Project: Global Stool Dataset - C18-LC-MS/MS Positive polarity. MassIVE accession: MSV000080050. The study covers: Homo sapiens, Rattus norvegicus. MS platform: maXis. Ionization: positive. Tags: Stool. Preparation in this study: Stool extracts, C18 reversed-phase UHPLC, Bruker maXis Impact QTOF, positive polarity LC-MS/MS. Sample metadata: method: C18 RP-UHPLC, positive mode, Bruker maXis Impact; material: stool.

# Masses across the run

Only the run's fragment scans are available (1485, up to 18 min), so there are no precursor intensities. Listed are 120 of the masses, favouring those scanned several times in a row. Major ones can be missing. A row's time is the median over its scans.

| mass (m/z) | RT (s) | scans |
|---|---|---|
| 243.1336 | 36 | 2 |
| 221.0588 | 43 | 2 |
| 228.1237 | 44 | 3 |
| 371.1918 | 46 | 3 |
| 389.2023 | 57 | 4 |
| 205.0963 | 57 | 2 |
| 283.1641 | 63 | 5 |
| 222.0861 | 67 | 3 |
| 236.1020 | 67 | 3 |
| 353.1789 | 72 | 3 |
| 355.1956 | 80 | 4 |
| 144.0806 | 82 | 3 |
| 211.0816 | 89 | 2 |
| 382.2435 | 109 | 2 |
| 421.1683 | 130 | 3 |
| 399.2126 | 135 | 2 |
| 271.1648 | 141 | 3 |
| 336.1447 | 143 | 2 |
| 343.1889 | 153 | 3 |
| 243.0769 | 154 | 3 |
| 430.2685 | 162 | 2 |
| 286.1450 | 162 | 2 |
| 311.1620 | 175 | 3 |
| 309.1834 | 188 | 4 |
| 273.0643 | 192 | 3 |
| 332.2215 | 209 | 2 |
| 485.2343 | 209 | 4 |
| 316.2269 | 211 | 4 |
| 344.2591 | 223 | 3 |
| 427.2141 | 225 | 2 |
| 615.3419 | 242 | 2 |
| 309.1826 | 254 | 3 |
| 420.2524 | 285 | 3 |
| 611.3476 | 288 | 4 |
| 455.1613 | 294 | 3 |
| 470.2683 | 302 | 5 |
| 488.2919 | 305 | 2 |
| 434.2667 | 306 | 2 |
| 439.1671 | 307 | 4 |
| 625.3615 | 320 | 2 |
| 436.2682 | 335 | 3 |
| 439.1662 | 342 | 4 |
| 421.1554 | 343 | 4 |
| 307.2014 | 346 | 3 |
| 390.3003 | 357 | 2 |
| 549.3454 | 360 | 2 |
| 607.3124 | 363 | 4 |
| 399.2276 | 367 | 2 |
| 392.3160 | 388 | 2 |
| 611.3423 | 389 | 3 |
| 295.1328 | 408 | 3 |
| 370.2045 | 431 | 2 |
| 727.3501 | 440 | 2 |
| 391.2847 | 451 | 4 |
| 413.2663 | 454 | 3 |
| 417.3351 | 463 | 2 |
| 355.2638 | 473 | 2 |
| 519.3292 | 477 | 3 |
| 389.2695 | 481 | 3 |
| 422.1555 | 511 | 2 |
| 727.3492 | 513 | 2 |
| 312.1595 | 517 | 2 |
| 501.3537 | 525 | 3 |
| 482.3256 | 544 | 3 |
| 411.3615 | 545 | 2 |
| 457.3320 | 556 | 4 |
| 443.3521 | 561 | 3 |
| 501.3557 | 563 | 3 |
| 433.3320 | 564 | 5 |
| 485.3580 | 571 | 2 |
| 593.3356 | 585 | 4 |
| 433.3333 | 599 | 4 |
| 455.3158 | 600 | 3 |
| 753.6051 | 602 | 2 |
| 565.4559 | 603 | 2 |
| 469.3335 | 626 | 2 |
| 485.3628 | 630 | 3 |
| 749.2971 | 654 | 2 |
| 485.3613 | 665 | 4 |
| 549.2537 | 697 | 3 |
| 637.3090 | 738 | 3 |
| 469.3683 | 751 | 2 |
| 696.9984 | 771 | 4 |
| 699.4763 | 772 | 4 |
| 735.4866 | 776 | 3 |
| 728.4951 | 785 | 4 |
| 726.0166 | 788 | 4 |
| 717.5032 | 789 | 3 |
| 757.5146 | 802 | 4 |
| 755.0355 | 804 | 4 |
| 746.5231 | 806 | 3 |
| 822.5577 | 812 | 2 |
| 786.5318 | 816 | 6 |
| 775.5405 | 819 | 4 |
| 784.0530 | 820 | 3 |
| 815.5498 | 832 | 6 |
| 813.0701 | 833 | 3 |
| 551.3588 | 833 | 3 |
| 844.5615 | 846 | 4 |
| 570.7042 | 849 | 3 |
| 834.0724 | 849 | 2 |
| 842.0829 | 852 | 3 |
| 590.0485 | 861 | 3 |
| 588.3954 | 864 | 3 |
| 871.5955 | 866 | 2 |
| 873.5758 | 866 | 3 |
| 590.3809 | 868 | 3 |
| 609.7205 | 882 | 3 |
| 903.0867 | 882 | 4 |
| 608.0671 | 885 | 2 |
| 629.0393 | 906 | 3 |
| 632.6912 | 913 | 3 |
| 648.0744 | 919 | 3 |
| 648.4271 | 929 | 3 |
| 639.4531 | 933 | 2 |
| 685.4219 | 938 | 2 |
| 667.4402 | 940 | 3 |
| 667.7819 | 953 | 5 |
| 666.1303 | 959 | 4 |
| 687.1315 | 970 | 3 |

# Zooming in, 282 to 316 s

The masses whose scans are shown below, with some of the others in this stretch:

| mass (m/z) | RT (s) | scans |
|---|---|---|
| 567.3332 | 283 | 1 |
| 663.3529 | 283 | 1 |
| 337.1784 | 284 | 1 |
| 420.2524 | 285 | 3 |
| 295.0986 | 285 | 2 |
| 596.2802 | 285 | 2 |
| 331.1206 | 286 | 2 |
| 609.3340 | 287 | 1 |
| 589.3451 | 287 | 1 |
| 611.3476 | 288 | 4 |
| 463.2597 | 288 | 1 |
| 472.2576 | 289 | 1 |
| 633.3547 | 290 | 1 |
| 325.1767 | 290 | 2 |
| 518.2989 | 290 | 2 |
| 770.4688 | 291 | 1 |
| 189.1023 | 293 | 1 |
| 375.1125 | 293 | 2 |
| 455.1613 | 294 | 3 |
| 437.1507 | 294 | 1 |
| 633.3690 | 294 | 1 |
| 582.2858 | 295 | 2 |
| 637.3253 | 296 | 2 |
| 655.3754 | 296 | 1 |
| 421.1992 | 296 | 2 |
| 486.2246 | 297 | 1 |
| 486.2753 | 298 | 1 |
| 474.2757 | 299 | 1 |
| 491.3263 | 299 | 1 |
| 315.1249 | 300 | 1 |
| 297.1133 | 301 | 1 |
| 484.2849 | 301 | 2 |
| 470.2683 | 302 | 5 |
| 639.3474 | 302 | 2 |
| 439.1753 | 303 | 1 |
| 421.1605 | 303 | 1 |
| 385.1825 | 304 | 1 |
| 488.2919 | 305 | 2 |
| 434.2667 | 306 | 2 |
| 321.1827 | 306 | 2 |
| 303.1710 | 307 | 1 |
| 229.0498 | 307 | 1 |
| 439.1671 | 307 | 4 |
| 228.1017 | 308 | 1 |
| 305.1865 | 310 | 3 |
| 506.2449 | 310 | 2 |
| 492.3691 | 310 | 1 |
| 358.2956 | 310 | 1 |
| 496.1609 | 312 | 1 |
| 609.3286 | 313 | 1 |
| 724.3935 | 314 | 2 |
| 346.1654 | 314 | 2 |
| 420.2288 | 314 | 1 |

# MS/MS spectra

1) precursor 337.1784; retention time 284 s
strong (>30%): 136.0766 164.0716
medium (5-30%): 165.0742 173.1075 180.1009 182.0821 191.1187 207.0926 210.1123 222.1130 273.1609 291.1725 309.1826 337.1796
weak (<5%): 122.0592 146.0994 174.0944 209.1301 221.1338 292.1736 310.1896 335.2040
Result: Ion formula C17H25N2O5+; adduct and structure open. (p = 0.98).
Annotated peaks:
m/z 309.1826 C16H25N2O4+
m/z 291.1725 C16H23N2O3+
m/z 273.1609 C16H21N2O2+
m/z 222.1130 C12H16NO3+
m/z 210.1123 C11H16NO3+
m/z 209.1301 C11H17N2O2+
m/z 207.0926 C14H11N2+
m/z 191.1187 C11H15N2O+
m/z 182.0821 C9H12NO3+
m/z 180.1009 C10H14NO2+
m/z 173.1075 C11H13N2+
m/z 164.0716 C9H10NO2+
m/z 136.0766 C8H10NO+

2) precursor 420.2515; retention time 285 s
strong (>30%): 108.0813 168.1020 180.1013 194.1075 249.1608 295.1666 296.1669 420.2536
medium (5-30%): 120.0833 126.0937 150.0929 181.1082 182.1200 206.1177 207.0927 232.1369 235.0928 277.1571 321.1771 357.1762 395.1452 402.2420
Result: Losses from the precursor: H2O to 402.2420. Small ions: 108.0813 C7H10N+.

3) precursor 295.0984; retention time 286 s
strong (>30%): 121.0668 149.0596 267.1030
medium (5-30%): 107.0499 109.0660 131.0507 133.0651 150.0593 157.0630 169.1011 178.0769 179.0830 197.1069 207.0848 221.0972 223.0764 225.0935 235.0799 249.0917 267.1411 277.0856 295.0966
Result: Losses from the precursor: H2O to 277.0856, CO to 267.1030, CH2O2 to 249.0917, C2H2O3 to 221.0972. Small ions: 169.1011 C13H13+, 109.0660 C7H9O+, 107.0499 C7H7O+.

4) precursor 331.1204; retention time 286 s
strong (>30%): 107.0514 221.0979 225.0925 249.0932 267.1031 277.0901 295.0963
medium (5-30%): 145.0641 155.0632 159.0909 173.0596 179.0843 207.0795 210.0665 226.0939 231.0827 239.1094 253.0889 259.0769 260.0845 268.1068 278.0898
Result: Ion formula probably C18H19O6+. Another ion of the same compound would help confirm this.

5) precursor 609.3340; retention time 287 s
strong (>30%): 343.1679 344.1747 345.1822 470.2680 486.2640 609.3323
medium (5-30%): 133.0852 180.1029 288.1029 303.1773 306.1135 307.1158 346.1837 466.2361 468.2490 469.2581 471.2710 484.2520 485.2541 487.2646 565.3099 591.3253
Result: Ion formula probably C33H45N4O7+. (p = 0.59).
Annotated peaks:
m/z 609.3323 precursor
m/z 486.2640 C31H36NO4+
m/z 485.2541 C28H37O7+
m/z 484.2520 C31H34NO4+
m/z 469.2581 C28H37O6+
m/z 344.1747 C22H22N3O+
m/z 306.1135 C19H16NO3+
m/z 303.1773 C15H27O6+
m/z 288.1029 C19H14NO2+
m/z 180.1029 C10H14NO2+

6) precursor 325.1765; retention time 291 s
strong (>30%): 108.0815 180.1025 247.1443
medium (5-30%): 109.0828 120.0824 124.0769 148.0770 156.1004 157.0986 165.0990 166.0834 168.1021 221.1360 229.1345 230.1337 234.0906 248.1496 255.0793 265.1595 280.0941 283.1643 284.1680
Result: Ion formula probably C16H25N2O5+. (p = 0.81).
Annotated peaks:
m/z 283.1643 C14H23N2O4+
m/z 247.1443 C14H19N2O2+
m/z 229.1345 C14H17N2O+
m/z 180.1025 C10H14NO2+
m/z 168.1021 C9H14NO2+
m/z 156.1004 C8H14NO2+
m/z 124.0769 C7H10NO+
m/z 108.0815 C7H10N+

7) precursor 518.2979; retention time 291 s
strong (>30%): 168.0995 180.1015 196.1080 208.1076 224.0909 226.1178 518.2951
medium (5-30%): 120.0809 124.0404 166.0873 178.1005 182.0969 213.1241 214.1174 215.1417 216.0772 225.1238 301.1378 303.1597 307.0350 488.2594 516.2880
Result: Small ions: 120.0809 C8H10N+.

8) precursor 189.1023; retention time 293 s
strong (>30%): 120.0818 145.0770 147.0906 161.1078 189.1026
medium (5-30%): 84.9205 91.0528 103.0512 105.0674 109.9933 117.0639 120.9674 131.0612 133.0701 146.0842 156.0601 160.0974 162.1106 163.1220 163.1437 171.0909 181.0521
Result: Likely formula C11H12N2O ([M+H]+, ion C11H13N2O+). (p = 0.92).
Annotated peaks:
m/z 189.1026 precursor
m/z 171.0909 C11H11N2+
m/z 161.1078 C10H13N2+
m/z 147.0906 C9H11N2+
m/z 145.0770 C9H9N2+
m/z 131.0612 C8H7N2+
m/z 120.0818 C8H10N+
m/z 91.0528 C7H7+

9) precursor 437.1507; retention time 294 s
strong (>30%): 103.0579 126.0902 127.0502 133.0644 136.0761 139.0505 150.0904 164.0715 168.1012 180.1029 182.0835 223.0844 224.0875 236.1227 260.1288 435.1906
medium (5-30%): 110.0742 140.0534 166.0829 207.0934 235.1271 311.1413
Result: Ion formula C22H22ClN6O2+; adduct and structure open. Another ion of the same compound would help confirm this. (p = 0.92).
Annotated peaks:
m/z 207.0934 C13H16Cl+
m/z 180.1029 C10H14NO2+
m/z 164.0715 C9H10NO2+
m/z 150.0904 C9H12NO+
m/z 136.0761 C8H10NO+
m/z 133.0644 C9H9O+
m/z 127.0502 C5H7N2O2+
m/z 126.0902 C7H12NO+

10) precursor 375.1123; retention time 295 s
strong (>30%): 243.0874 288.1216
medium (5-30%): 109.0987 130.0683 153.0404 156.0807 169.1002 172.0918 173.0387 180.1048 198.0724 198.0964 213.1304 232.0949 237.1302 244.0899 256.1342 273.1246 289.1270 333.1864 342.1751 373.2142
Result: Small ions: 156.0807 C11H10N+.

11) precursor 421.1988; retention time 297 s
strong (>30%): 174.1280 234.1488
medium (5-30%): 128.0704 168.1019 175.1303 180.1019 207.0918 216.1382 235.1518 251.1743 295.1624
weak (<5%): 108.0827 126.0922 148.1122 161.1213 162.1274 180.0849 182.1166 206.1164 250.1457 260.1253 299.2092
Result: Ion formula probably C22H25N6O3+. This scan alone may not settle the call. (p = 0.71).
Annotated peaks:
m/z 234.1488 C14H20NO2+
m/z 216.1382 C14H18NO+
m/z 207.0918 C14H11N2+
m/z 180.1019 C10H14NO2+
m/z 174.1280 C12H16N+
m/z 168.1019 C9H14NO2+
m/z 162.1274 C11H16N+
m/z 128.0704 C6H10NO2+

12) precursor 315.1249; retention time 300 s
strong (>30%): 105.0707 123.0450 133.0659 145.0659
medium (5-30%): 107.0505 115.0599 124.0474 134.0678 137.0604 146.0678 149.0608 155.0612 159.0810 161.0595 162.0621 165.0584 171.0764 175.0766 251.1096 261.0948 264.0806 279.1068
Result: Likely formula C18H18O5 ([M+H]+, ion C18H19O5+). (p = 0.91). Likely class: Furanoid lignans.
Annotated peaks:
m/z 175.0766 C11H11O2+
m/z 161.0595 C10H9O2+
m/z 159.0810 C11H11O+
m/z 149.0608 C9H9O2+
m/z 145.0659 C10H9O+
m/z 137.0604 C8H9O2+
m/z 133.0659 C9H9O+
m/z 123.0450 C7H7O2+
m/z 105.0707 C8H9+
Ranked candidates for C18H18O5 [M+H]+:
5-Hydroxyenterolactone, O=C1OCC(Cc2cccc(O)c2)C1Cc1cc(O)cc(O)c1 (21%)
4'-Hydroxyenterolactone, O=C1OCC(Cc2ccc(O)c(O)c2)C1Cc1cccc(O)c1 (10%)
4-Hydroxyenterolactone, O=C1OCC(Cc2cccc(O)c2)C1Cc1ccc(O)c(O)c1 (8%)
2-Hydroxyenterolactone, O=C1OCC(Cc2cccc(O)c2)C1Cc1cccc(O)c1O (4%)
6-Hydroxyenterolactone, O=C1OCC(Cc2cccc(O)c2)C1Cc1cc(O)ccc1O (4%)
none of these (53%)

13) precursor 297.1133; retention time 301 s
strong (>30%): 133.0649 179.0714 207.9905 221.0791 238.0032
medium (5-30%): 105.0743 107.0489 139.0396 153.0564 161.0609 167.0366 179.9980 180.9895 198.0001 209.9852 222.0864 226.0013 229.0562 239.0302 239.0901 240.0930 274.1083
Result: Ion formula probably C18H17O4+. Some main peaks are unassigned, so the spectrum may be mixed.

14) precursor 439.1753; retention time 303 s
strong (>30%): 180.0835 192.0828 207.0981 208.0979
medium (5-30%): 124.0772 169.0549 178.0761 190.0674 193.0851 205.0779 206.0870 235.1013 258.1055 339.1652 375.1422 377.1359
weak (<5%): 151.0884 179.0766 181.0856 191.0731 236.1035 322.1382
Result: Candidate ion formulas, none certain: C17H31N2O9S+, score 0.09.

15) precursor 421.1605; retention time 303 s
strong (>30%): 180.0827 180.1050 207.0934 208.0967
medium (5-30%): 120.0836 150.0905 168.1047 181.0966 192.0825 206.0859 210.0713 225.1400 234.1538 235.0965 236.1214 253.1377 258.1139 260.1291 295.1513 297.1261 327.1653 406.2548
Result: Ion formula probably C22H19F2N6O+. (p = 0.52).
Annotated peaks:
m/z 253.1377 C18H18F+
m/z 235.0965 C14H11N4+
m/z 207.0934 C11H12FN2O+
m/z 206.0859 C6H10F2N5O+
m/z 192.0825 C11H11FNO+
m/z 180.0827 C10H11FNO+
m/z 150.0905 C9H12NO+
Ranked candidates for C22H18F2N6O [M+H]+:
CN(Cc1ccc(-c2ccccc2-c2nn[nH]n2)cc1)C(=O)Nc1ccc(F)cc1F (22%)
none of these (78%)

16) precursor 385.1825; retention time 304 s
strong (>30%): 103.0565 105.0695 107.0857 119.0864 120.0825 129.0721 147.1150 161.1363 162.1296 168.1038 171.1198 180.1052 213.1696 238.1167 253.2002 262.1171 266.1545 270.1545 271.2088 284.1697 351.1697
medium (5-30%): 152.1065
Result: Small ions: 119.0864 C9H11+, 107.0857 C8H11+.

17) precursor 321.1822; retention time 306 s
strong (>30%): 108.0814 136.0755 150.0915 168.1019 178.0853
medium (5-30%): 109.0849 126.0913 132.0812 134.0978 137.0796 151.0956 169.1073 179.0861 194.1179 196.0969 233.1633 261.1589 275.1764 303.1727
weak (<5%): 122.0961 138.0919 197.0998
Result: Likely formula C17H24N2O4 ([M+H]+, ion C17H25N2O4+). (p = 0.91).
Annotated peaks:
m/z 303.1727 C17H23N2O3+
m/z 275.1764 C16H23N2O2+
m/z 261.1589 C15H21N2O2+
m/z 233.1633 C14H21N2O+
m/z 196.0969 C10H14NO3+
m/z 194.1179 C11H16NO2+
m/z 178.0853 C10H12NO2+
m/z 168.1019 C9H14NO2+
m/z 150.0915 C9H12NO+
m/z 138.0919 C8H12NO+
m/z 136.0755 C8H10NO+
m/z 132.0812 C9H10N+
m/z 126.0913 C7H12NO+
m/z 122.0961 C8H12N+
m/z 108.0814 C7H10N+

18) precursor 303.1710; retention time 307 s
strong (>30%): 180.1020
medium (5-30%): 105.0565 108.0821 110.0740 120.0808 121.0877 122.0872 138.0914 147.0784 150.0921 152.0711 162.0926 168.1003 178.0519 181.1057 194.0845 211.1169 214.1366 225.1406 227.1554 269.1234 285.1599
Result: Likely formula C17H22N2O3 ([M+H]+, ion C17H23N2O3+). (p = 0.84).
Annotated peaks:
m/z 285.1599 C17H21N2O2+
m/z 227.1554 C15H19N2+
m/z 180.1020 C10H14NO2+
m/z 168.1003 C9H14NO2+
m/z 162.0926 C10H12NO+
m/z 152.0711 C8H10NO2+
m/z 150.0921 C9H12NO+
m/z 138.0914 C8H12NO+
m/z 120.0808 C8H10N+

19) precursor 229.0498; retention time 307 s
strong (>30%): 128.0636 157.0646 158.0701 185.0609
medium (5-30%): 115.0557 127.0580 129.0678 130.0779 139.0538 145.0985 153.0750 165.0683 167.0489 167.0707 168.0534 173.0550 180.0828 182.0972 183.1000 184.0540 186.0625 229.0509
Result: Ion formula C13H9O4+; adduct and structure open. Some main peaks are unassigned, so the spectrum may be mixed.

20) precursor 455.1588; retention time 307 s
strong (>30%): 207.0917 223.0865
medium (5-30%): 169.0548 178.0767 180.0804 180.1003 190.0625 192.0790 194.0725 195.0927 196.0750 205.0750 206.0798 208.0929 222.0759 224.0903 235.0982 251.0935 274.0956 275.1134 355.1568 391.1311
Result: Ion formula probably C22H24ClN6O3+. (p = 0.69).
Annotated peaks:
m/z 180.0804 C13H10N+

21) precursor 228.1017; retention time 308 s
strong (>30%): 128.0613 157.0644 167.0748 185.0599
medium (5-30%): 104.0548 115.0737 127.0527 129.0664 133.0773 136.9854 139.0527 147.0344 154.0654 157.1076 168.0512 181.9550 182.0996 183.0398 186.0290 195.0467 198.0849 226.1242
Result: Ion formula C14H14NO2+; adduct and structure open. Some main peaks are unassigned, so the spectrum may be mixed.

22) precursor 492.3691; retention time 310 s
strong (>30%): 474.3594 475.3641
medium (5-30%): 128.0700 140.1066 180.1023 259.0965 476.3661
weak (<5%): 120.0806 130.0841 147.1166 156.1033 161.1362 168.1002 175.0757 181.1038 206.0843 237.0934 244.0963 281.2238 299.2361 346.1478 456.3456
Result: Likely formula C29H49NO5 ([M+H]+, ion C29H50NO5+). (p = 0.87). Likely class: Steroids and steroid derivatives.
Annotated peaks:
m/z 474.3594 C29H48NO4+
m/z 259.0965 C15H15O4+
m/z 180.1023 C10H14NO2+
m/z 175.0757 C11H11O2+
m/z 140.1066 C8H14NO+
m/z 128.0700 C6H10NO2+

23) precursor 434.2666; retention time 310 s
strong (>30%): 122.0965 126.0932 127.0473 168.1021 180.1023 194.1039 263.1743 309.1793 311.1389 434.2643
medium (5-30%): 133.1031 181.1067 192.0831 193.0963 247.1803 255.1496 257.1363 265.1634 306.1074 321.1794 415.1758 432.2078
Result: Ion formula C23H36N3O5+; adduct and structure open. This scan alone may not settle the call. (p = 0.91).
Annotated peaks:
m/z 434.2643 precursor
m/z 321.1794 C17H25N2O4+
m/z 309.1793 C16H25N2O4+
m/z 306.1074 C14H16N3O5+
m/z 263.1743 C15H23N2O2+
m/z 255.1496 C16H19N2O+
m/z 247.1803 C15H23N2O+
m/z 193.0963 C10H13N2O2+
m/z 180.1023 C10H14NO2+
m/z 168.1021 C9H14NO2+
m/z 122.0965 C8H12N+

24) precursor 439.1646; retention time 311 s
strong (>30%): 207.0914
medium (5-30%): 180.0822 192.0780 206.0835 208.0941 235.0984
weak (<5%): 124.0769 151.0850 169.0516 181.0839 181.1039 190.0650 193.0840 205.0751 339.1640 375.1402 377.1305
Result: Tentatively CC(O)CCc1nc(Cl)c(CO)n1Cc1ccc(-c2ccccc2-c2nn[nH]n2)cc1 or a related isomer (C22H23ClN6O2, [M+H]+). (p = 0.52).
Annotated peaks:
m/z 377.1305 C20H18ClN6+
m/z 207.0914 C14H11N2+
m/z 180.0822 C13H10N+
Ranked candidates for C22H23ClN6O2 [M+H]+:
CC(O)CCc1nc(Cl)c(CO)n1Cc1ccc(-c2ccccc2-c2nn[nH]n2)cc1 (32%)
CCCC(O)c1nc(Cl)c(CO)n1Cc1ccc(-c2ccccc2-c2nn[nH]n2)cc1 (6%)
none of these (62%)

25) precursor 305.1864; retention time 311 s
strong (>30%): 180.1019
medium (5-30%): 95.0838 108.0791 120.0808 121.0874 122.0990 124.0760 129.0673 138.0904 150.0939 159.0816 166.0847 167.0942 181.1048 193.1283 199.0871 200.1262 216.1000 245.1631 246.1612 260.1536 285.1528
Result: Likely formula C17H24N2O3 ([M+H]+, ion C17H25N2O3+). This scan alone may not settle the call. (p = 0.71).
Annotated peaks:
m/z 245.1631 C15H21N2O+
m/z 216.1000 C13H14NO2+
m/z 200.1262 C10H18NO3+
m/z 180.1019 C10H14NO2+
m/z 166.0847 C9H12NO2+
m/z 159.0816 C11H11O+
m/z 138.0904 C8H12NO+
m/z 124.0760 C7H10NO+
m/z 120.0808 C8H10N+

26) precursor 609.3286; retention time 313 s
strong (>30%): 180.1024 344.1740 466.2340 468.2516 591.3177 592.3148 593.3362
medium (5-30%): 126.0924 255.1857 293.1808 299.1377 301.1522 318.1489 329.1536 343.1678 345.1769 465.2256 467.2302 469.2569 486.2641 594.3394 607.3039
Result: Likely formula C33H44N4O7 ([M+H]+, ion C33H45N4O7+). (p = 0.93). Likely class: Tetrapyrroles and derivatives.
Annotated peaks:
m/z 591.3177 C33H43N4O6+
m/z 486.2641 C31H36NO4+
m/z 465.2256 C28H33O6+
m/z 345.1769 C14H25N4O6+
m/z 344.1740 C22H22N3O+
m/z 329.1536 C23H21O2+
m/z 318.1489 C21H20NO2+
m/z 299.1377 C17H19N2O3+
m/z 293.1808 C11H25N4O5+
m/z 255.1857 C17H23N2+
m/z 180.1024 C10H14NO2+
m/z 126.0924 C7H12NO+
Ranked candidates for C33H44N4O7 [M+H]+:
C=CC1=C(C)C(Cc2[nH]c(Cc3[nH]c(CC4NC(=O)C(C)C4CCO)c(C)c3CCC(=O)O)c(CCC(=O)O)c2C)NC1=O (7%)
CCC1=C(C)C(O)(Cc2[nH]c(Cc3[nH]c(CC4NC(=O)C(C)=C4CC)c(C)c3CCC(=O)O)c(CCC(=O)O)c2C)NC1=O (4%)
none of these (89%)

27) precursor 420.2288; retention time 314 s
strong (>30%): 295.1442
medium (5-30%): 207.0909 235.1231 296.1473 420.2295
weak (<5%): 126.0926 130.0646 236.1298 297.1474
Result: Likely formula C25H29N3O3 ([M+H]+, ion C25H30N3O3+). This scan alone may not settle the call. (p = 0.71).
Annotated peaks:
m/z 420.2295 precursor
m/z 295.1442 C18H19N2O2+
m/z 235.1231 C16H15N2+
m/z 207.0909 C14H11N2+
m/z 126.0926 C7H12NO+

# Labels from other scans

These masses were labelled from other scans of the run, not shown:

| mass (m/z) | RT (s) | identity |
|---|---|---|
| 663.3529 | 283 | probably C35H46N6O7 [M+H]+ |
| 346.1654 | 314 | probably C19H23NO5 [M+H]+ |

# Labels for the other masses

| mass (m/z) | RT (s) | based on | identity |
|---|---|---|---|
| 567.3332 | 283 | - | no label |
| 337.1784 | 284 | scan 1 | C17H25N2O5+ |
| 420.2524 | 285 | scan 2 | no label |
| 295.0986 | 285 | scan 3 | no label |
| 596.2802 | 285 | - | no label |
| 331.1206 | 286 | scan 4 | tentatively C18H19O6+ |
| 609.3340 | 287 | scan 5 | tentatively C33H45N4O7+ |
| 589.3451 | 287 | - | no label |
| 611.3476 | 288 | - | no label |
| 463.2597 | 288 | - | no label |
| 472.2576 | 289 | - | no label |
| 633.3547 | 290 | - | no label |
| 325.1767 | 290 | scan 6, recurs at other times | tentatively C16H25N2O5+ (perhaps background, or a peak's tail) |
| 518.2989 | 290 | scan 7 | no label |
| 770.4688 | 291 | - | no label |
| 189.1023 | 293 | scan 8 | probably C11H12N2O [M+H]+ |
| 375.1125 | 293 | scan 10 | no label |
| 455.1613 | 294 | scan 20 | tentatively C22H24ClN6O3+ |
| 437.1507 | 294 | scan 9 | probably C22H22ClN6O2+ |
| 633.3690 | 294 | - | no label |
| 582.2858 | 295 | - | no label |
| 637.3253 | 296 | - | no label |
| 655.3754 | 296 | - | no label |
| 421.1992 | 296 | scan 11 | tentatively C22H25N6O3+ |
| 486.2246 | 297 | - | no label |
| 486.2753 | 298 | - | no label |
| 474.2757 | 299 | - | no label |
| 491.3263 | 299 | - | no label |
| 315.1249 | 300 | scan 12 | probably C18H18O5 [M+H]+ |
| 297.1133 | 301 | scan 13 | tentatively C18H17O4+ (the spectrum may be mixed) |
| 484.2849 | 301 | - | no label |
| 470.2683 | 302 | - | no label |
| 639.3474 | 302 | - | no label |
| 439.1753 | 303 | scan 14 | no label |
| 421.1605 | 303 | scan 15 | tentatively C22H19F2N6O+ |
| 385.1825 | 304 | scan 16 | no label |
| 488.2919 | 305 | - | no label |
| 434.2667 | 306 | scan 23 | probably C23H36N3O5+ |
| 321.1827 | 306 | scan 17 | probably C17H24N2O4 [M+H]+ |
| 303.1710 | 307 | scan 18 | probably C17H22N2O3 [M+H]+ |
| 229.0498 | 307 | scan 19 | probably C13H9O4+ (the spectrum may be mixed) |
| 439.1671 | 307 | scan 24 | tentatively CC(O)CCc1nc(Cl)c(CO)n1Cc1ccc(-c2ccccc2-c2nn[nH]n2)cc1 or an isomer, C22H23ClN6O2 [M+H]+ |
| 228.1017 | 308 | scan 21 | probably C14H14NO2+ (the spectrum may be mixed) |
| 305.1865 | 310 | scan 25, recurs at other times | probably C17H24N2O3 [M+H]+ (perhaps background, or a peak's tail) |
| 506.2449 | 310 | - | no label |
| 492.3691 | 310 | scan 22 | probably C29H49NO5 [M+H]+ |
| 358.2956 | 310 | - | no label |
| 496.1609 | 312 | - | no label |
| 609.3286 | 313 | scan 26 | probably C33H44N4O7 [M+H]+ |
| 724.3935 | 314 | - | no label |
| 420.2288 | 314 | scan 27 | probably C25H29N3O3 [M+H]+ |